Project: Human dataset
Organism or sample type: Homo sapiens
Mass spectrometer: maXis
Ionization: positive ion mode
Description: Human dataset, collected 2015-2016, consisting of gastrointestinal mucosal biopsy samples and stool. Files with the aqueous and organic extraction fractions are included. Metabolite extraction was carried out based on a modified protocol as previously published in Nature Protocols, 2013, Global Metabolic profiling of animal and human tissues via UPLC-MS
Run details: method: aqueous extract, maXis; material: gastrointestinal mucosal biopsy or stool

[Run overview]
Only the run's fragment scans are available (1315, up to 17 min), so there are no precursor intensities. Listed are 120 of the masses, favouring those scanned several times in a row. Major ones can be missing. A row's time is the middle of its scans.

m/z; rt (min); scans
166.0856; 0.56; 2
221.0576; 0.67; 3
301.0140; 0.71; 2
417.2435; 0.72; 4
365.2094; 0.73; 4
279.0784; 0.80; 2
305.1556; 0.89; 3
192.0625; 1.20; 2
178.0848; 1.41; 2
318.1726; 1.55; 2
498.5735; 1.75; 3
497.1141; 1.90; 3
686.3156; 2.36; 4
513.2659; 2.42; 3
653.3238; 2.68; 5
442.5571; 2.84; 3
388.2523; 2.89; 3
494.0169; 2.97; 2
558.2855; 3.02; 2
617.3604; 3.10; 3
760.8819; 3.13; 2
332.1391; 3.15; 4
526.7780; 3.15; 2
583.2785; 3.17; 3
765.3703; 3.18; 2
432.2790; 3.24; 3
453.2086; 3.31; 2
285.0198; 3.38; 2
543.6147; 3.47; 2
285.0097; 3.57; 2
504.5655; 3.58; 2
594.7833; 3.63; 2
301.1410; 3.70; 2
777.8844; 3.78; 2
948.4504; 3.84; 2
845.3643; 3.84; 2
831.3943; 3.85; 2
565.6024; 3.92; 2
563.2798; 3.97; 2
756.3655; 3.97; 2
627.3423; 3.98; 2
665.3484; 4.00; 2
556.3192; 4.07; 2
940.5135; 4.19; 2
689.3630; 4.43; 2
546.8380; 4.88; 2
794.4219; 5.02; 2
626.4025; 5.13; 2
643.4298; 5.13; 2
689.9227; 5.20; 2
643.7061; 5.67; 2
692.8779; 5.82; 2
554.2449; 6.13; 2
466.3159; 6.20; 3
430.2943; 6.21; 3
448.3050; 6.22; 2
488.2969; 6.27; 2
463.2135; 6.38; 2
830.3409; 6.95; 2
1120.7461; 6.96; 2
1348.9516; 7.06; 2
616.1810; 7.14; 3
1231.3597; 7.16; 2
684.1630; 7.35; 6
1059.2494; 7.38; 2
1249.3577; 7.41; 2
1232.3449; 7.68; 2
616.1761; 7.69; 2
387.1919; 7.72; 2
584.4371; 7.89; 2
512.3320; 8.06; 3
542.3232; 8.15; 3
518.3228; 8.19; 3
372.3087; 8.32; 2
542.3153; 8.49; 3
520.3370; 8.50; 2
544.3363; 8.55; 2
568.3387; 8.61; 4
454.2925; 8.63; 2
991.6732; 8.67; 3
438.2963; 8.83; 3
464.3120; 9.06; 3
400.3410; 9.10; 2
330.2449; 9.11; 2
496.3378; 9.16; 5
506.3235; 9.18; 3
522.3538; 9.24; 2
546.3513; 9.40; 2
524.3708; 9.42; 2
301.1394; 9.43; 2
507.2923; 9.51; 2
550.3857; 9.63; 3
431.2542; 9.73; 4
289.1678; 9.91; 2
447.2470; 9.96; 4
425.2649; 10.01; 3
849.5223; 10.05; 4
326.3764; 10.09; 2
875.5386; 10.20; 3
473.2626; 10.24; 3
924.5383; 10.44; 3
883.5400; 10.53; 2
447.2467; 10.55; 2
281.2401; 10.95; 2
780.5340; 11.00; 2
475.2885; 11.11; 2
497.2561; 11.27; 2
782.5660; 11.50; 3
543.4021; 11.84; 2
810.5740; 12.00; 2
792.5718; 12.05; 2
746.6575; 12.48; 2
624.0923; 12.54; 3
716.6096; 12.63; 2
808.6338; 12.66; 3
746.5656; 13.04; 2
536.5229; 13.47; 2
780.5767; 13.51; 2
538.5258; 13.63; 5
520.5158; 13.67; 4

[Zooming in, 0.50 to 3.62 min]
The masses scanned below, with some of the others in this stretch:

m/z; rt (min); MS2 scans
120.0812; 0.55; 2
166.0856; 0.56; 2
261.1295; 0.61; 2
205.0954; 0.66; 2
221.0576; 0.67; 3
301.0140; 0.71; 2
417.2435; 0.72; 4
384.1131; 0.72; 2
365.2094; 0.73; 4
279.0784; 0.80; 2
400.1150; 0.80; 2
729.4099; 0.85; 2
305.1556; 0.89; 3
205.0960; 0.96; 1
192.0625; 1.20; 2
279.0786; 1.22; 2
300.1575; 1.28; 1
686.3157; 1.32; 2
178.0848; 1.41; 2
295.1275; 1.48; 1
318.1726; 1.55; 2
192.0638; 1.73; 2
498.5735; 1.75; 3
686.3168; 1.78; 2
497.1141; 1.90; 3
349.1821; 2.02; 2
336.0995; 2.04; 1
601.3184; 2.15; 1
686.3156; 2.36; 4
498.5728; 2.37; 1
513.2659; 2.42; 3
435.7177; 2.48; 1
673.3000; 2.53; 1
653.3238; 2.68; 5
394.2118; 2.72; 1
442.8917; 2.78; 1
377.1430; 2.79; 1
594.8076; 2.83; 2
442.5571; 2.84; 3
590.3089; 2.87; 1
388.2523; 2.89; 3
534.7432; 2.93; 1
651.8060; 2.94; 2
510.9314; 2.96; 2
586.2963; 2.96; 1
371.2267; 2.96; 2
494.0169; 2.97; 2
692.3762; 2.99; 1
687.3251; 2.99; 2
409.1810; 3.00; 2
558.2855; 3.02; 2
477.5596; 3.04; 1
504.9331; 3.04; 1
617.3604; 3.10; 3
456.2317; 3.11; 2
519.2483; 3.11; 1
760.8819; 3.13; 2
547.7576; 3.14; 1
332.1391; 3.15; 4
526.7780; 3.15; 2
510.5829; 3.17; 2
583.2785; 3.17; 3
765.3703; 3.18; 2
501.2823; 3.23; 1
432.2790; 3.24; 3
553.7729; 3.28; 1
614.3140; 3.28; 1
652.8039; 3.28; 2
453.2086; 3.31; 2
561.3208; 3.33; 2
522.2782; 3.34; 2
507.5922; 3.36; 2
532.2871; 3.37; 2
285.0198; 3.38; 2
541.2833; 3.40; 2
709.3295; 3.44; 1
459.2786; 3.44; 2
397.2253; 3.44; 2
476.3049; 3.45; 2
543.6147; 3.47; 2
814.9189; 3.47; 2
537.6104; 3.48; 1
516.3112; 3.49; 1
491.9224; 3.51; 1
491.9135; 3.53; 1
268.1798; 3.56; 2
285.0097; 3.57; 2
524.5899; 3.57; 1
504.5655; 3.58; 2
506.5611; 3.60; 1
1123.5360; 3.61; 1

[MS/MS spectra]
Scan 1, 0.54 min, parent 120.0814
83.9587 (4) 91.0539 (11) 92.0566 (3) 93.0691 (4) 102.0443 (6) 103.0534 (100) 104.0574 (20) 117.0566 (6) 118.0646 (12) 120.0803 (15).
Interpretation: Composition C8H10N+; not identified further. Possibly formed in the source.
Annotated peaks: 91.0539 C7H7+ | 103.0534 C8H7+

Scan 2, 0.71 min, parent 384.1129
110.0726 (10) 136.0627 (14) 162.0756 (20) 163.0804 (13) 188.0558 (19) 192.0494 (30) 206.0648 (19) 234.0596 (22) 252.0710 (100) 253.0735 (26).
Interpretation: [M+H]+ of C14H17N5O8, probably S-N6-succinyladenosine, O=C(O)CC(Nc1ncnc2c1ncn2C1OC(CO)C(O)C1O)C(=O)O.
Annotated peaks: 163.0804 C4H11N4O3+ | 252.0710 C9H10N5O4+ from *n1cnc2c(NC(CC(=O)O)C(=O)O)ncnc21
Structure candidates for C14H17N5O8 [M+H]+, most likely first: S-N6-succinyladenosine, O=C(O)CC(Nc1ncnc2c1ncn2C1OC(CO)C(O)C1O)C(=O)O 0.78 | something else 0.22

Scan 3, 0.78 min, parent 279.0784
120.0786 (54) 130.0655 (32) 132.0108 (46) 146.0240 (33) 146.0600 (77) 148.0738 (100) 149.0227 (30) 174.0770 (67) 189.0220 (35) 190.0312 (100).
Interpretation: Tentatively O=C(O)C1CSC(Cc2c[nH]c3ccc(O)cc23)N1 (C13H14N2O3S, [M+H]+). Class: Carboxylic acids and derivatives.
Annotated peaks: 130.0655 C9H8N+ | 132.0108 C4H6NO2S+ | 146.0600 C9H8NO+ | 148.0738 C9H10NO+ | 149.0227 C8H5O3+ | 190.0312 C10H8NOS+
Structure candidates for C13H14N2O3S [M+H]+, most likely first: O=C(O)C1CSC(Cc2c[nH]c3ccc(O)cc23)N1 0.70 | something else 0.30

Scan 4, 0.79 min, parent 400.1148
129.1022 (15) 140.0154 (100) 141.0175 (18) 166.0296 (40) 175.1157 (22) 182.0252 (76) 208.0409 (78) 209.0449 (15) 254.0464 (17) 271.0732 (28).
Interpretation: Precursor loses C5H7NO3 to 271.0732. Formula: undetermined. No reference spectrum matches.

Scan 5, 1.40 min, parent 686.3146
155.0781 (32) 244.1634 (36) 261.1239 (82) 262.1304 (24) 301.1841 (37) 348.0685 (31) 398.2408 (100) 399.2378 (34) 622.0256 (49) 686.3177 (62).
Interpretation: Formula: undetermined. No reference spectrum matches.

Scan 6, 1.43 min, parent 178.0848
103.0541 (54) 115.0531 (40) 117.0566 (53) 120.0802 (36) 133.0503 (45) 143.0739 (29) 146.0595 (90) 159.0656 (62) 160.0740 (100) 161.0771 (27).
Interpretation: [M+H]+ of C10H11NO2, probably 5-Hydroxytryptophol, OCCc1c[nH]c2ccc(O)cc12.
Annotated peaks: 103.0541 C8H7+ | 115.0531 C9H7+ | 146.0595 C9H8NO+ | 160.0740 C10H10NO+
Structure candidates for C10H11NO2 [M+H]+, most likely first: 5-Hydroxytryptophol, OCCc1c[nH]c2ccc(O)cc12 0.81 | something else 0.19

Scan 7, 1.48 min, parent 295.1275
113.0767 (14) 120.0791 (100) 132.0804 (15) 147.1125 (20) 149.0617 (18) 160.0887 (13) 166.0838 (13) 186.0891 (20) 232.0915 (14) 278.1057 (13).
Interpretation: Precursor loses C5H7NO3 to 166.0838. Formula: undetermined. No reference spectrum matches.

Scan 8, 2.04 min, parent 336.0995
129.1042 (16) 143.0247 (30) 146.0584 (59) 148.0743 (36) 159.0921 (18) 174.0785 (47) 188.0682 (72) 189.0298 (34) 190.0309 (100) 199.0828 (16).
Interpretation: Formula candidates: C15H18N3O4S+, score 0.59. The first would be C15H17N3O4S as [M+H]+. If C15H18N3O4S+: assigned product ions: 190.0309 C10H8NOS+, 188.0682 C11H10NO2+, 159.0921 C10H11N2+, 148.0743 C9H10NO+, 146.0584 C9H8NO+. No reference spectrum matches.

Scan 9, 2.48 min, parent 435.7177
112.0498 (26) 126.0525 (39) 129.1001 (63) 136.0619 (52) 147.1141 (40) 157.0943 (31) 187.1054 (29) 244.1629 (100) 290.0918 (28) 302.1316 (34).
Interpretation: Formula: undetermined. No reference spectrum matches.

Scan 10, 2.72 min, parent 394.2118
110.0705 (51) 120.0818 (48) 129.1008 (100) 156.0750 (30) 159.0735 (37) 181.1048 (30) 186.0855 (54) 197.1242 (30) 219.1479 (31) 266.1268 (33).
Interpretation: Formula: undetermined. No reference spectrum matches.

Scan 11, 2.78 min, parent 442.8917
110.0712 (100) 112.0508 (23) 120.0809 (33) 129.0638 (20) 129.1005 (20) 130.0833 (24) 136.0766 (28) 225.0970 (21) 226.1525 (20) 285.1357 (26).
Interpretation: Formula: undetermined. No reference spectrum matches.

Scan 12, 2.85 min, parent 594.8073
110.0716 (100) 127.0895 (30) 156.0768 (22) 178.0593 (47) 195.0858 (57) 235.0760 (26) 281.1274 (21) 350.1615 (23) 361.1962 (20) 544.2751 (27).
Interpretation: Formula: undetermined. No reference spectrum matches.

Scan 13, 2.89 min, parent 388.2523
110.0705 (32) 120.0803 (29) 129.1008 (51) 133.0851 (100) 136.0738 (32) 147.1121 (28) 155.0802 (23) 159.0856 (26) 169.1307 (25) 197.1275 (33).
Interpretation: Ion formula probably C16H38NO9+. A better scan would help confirm this.

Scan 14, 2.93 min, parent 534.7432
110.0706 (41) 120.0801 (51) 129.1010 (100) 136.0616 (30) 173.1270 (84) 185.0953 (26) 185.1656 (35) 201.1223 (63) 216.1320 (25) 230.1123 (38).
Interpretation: Formula: undetermined. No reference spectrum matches.

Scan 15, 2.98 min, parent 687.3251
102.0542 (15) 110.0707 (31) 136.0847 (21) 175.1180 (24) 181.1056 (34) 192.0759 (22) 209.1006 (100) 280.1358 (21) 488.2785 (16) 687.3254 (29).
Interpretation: Low-mass fragments fit 102.0542 C4H8NO2+. Formula: undetermined. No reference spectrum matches.

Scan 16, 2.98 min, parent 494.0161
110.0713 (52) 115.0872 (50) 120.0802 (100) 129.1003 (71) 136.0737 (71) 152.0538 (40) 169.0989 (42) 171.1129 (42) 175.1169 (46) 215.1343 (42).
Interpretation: Low-mass fragments fit 115.0872 C5H11N2O+. Formula: undetermined. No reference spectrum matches.

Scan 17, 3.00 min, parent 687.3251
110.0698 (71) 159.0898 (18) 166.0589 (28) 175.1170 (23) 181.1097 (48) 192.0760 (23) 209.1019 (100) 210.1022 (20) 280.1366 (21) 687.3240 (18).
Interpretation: Formula: undetermined. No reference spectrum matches.

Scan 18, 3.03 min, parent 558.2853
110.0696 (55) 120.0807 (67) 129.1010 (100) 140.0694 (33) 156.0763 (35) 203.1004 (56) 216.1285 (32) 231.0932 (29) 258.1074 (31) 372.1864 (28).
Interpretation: Formula: undetermined. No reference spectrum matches.

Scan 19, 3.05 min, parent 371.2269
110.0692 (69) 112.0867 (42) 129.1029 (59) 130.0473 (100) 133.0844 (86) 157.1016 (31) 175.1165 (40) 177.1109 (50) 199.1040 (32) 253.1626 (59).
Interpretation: Formula: undetermined. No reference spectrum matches.

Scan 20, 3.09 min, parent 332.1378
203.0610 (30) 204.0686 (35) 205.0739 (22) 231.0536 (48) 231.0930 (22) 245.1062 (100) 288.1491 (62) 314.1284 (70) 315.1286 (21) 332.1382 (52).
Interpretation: Composition C17H19FN3O3+; not identified further. Class: Quinolines and derivatives.
Annotated peaks: 231.0536 C12H8FN2O2+ | 288.1491 C16H19FN3O+ | 314.1284 C17H17FN3O2+ | 332.1382 C17H19FN3O3+ precursor

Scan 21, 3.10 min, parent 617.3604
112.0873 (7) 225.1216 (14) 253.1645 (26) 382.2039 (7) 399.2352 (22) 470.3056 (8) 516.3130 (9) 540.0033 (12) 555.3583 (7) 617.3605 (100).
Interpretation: Ion formula probably C26H49N8O9+.
Annotated peaks: 112.0873 C5H10N3+ | 516.3130 C22H42N7O7+ | 555.3583 C25H47N8O6+ | 617.3605 C26H49N8O9+ precursor

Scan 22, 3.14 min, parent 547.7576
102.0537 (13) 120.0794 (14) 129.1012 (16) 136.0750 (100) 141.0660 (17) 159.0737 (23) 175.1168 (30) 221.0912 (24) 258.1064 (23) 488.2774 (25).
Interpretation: Low-mass fragments fit 102.0537 C4H8NO2+. Formula: undetermined. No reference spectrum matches.

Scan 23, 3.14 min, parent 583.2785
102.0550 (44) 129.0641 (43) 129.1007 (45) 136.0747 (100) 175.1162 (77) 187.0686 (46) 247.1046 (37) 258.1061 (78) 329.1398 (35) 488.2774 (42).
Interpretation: Low-mass fragments fit 102.0550 C4H8NO2+. Formula: undetermined. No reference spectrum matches.

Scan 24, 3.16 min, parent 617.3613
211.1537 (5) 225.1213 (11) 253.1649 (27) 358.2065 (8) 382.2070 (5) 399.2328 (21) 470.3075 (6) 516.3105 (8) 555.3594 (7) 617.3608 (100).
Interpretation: Ion formula probably C26H49N8O9+.
Annotated peaks: 211.1537 C10H19N4O+ | 516.3105 C22H42N7O7+ | 555.3594 C25H47N8O6+ | 617.3608 C26H49N8O9+ precursor

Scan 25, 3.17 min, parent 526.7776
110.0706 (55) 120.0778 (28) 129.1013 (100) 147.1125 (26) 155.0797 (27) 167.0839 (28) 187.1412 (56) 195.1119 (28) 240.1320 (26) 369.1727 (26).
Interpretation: Formula: undetermined. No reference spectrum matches.

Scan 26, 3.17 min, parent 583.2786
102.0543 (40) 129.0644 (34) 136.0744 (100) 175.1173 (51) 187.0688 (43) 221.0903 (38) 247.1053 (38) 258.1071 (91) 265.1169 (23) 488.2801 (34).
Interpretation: Low-mass fragments fit 102.0543 C4H8NO2+. Formula: undetermined. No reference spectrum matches.

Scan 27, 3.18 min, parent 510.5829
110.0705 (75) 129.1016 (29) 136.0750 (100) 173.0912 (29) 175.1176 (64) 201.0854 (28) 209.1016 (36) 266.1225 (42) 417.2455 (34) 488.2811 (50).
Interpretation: Formula: undetermined. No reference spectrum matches.

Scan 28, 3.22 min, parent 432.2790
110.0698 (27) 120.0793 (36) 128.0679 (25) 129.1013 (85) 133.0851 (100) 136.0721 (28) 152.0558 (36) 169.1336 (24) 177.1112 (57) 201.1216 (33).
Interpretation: Composition C18H42NO10+; not identified further. A better scan would help confirm this.

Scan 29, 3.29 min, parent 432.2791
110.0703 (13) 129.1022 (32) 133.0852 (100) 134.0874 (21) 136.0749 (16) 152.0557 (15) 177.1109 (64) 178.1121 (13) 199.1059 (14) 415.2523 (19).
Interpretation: Ion formula probably C18H42NO10+. A better scan would help confirm this.
Annotated peaks: 133.0852 C6H13O3+ | 136.0749 C8H10NO+ | 152.0557 C4H10NO5+ | 177.1109 C8H17O4+ | 415.2523 C18H39O10+

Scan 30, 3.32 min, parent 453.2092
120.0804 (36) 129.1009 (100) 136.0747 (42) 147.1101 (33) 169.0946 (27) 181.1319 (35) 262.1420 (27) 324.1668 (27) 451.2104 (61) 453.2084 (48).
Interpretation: Precursor loses C5H7NO3 to 324.1668. Formula: undetermined. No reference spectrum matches.

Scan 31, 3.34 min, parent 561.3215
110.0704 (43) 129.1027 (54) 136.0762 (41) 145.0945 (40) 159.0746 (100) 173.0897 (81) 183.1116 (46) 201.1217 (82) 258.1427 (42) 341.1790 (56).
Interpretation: Low-mass fragments fit 145.0945 C6H13N2O2+. Formula: undetermined. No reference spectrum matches.

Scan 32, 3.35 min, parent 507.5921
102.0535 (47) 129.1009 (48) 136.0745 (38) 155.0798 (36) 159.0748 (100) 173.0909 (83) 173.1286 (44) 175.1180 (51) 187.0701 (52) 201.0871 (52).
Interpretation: Low-mass fragments fit 102.0535 C4H8NO2+. Formula: undetermined. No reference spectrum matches.

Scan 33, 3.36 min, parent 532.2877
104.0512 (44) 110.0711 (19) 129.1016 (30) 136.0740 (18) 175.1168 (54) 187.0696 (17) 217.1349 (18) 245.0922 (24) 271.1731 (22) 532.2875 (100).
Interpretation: Formula: undetermined. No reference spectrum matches.

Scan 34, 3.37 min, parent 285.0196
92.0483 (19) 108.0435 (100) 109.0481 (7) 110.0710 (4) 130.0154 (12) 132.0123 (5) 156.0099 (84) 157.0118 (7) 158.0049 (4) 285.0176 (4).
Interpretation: [M+H]+ of C10H9ClN4O2S, probably Sulfachloropyridazine, Nc1ccc(S(=O)(=O)Nc2ccc(Cl)nn2)cc1. Class: Benzene and substituted derivatives.
Annotated peaks: 92.0483 C6H6N+ from *c1ccc(N)cc1 | 108.0435 C6H6NO+ | 130.0154 C4H5ClN3+ from *Nc1ccc(Cl)nn1 | 132.0123 C4H6NO2S+ | 156.0099 C6H6NO2S+ from *S(=O)(=O)c1ccc(N)cc1 | 285.0176 C10H10ClN4O2S+ precursor
Structure candidates for C10H9ClN4O2S [M+H]+, most likely first: Sulfachloropyridazine, Nc1ccc(S(=O)(=O)Nc2ccc(Cl)nn2)cc1 0.77 | Sulfaclozine, Nc1ccc(S(=O)(=O)Nc2cncc(Cl)n2)cc1 0.04 | something else 0.19

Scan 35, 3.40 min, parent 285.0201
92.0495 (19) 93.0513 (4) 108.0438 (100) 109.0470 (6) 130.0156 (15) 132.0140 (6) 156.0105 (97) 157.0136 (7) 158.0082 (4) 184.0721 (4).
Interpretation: [M+H]+ of C10H9ClN4O2S, probably Sulfachloropyridazine, Nc1ccc(S(=O)(=O)Nc2ccc(Cl)nn2)cc1.
Annotated peaks: 92.0495 C6H6N+ from *c1ccc(N)cc1 | 108.0438 C6H6NO+ | 130.0156 C4H5ClN3+ from *Nc1ccc(Cl)nn1 | 156.0105 C6H6NO2S+ from *S(=O)(=O)c1ccc(N)cc1
Structure candidates for C10H9ClN4O2S [M+H]+, most likely first: Sulfachloropyridazine, Nc1ccc(S(=O)(=O)Nc2ccc(Cl)nn2)cc1 0.78 | Sulfaclozine, Nc1ccc(S(=O)(=O)Nc2cncc(Cl)n2)cc1 0.04 | something else 0.18

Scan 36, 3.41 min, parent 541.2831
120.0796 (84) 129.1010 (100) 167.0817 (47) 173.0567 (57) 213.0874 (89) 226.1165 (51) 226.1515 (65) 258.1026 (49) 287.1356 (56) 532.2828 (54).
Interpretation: Ion formula probably C27H37N6O6+. The call may need more than this one scan.
Annotated peaks: 167.0817 C8H11N2O2+ | 226.1165 C10H16N3O3+ | 258.1026 C17H12N3+

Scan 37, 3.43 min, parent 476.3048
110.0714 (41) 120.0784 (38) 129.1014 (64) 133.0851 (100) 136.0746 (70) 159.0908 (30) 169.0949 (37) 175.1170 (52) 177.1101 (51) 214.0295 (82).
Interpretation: Ion formula probably C20H46NO11+. A better scan would help confirm this.

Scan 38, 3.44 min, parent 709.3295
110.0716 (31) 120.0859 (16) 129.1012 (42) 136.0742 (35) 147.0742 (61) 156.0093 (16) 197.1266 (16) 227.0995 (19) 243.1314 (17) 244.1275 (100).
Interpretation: Low-mass fragments fit 147.0742 C5H11N2O3+. Formula: undetermined. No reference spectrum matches.

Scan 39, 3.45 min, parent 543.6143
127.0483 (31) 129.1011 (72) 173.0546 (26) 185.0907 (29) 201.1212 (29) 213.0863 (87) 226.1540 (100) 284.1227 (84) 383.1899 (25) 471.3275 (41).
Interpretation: Formula: undetermined. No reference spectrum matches.

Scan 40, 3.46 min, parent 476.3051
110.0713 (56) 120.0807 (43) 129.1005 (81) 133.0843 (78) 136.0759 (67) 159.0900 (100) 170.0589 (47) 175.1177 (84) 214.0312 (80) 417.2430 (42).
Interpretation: Ion formula probably C20H46NO11+. A better scan would help confirm this.
Annotated peaks: 133.0843 C6H13O3+ | 170.0589 C11H8NO+

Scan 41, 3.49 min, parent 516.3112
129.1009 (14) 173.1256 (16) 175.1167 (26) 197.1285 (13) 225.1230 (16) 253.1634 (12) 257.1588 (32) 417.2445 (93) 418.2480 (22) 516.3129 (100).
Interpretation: Likely formula C22H41N7O7 ([M+H]+, ion C22H42N7O7+).
Annotated peaks: 197.1285 C10H17N2O2+ | 225.1230 C11H17N2O3+ | 257.1588 C11H21N4O3+ | 417.2445 C17H33N6O6+ | 516.3129 C22H42N7O7+ precursor

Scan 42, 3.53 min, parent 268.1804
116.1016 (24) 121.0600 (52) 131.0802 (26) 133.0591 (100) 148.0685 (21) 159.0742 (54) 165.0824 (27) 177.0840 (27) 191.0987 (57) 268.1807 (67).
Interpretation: Formula: undetermined. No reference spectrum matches.

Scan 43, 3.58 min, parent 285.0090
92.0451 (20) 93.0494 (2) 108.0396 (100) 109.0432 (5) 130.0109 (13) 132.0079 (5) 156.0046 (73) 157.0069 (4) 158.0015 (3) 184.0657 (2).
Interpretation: Formula candidates: C9H9N4O3S2+, score 0.13. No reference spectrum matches.

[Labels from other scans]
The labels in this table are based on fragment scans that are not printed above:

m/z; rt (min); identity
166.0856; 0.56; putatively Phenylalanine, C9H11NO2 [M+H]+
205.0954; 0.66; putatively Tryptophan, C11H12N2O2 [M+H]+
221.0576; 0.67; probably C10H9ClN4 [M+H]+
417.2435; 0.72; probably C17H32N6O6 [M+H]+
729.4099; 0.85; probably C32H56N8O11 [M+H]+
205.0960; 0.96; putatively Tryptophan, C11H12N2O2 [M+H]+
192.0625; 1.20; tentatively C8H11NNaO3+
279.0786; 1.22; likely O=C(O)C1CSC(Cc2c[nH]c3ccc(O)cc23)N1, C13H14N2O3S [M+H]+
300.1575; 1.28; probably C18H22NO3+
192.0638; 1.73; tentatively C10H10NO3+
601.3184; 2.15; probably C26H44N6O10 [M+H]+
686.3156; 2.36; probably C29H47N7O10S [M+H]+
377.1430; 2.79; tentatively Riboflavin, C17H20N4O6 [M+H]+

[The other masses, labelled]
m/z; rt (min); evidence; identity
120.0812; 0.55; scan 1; C8H10N+
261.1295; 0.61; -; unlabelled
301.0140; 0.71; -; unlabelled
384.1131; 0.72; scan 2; likely S-N6-succinyladenosine, C14H17N5O8 [M+H]+
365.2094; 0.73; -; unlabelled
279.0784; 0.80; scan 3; tentatively O=C(O)C1CSC(Cc2c[nH]c3ccc(O)cc23)N1, C13H14N2O3S [M+H]+
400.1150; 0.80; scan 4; unlabelled
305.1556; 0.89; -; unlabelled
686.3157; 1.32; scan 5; unlabelled
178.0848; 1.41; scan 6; likely 5-Hydroxytryptophol, C10H11NO2 [M+H]+
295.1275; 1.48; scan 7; unlabelled
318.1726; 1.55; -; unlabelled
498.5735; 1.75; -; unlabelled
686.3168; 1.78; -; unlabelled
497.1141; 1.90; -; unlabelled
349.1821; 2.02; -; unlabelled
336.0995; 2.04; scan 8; unlabelled
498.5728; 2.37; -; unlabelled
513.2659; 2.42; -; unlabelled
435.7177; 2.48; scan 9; unlabelled
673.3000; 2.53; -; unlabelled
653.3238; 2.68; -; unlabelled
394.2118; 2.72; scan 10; unlabelled
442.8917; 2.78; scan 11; unlabelled
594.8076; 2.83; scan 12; unlabelled
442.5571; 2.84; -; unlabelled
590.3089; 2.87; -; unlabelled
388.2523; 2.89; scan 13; tentatively C16H38NO9+
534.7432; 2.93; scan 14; unlabelled
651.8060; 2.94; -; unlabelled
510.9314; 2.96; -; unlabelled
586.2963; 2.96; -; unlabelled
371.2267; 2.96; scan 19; unlabelled
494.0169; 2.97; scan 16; unlabelled
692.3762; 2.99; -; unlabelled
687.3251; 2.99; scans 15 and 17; unlabelled
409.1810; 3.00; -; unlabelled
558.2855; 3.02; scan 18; unlabelled
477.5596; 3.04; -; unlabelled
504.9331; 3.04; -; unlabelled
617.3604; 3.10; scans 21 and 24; tentatively C26H49N8O9+
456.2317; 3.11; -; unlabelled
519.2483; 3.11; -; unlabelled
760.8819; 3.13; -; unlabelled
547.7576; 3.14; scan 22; unlabelled
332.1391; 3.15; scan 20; C17H19FN3O3+
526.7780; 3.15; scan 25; unlabelled
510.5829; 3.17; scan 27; unlabelled
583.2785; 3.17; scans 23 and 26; unlabelled
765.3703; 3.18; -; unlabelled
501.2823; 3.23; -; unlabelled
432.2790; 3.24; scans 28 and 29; probably C18H42NO10+
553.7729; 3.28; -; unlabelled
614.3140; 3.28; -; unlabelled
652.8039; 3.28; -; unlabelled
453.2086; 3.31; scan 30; unlabelled
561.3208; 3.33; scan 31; unlabelled
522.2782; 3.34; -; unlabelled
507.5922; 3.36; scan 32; unlabelled
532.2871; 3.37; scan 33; unlabelled
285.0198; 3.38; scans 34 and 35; likely Sulfachloropyridazine, C10H9ClN4O2S [M+H]+, often an added standard
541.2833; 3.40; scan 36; tentatively C27H37N6O6+
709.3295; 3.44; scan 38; unlabelled
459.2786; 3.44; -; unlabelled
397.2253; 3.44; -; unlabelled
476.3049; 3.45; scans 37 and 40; tentatively C20H46NO11+
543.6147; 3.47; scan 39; unlabelled
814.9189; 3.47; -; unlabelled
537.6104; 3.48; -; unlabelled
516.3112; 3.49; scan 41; probably C22H41N7O7 [M+H]+
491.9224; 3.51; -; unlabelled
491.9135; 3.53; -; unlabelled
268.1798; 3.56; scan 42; unlabelled
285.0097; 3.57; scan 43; unlabelled
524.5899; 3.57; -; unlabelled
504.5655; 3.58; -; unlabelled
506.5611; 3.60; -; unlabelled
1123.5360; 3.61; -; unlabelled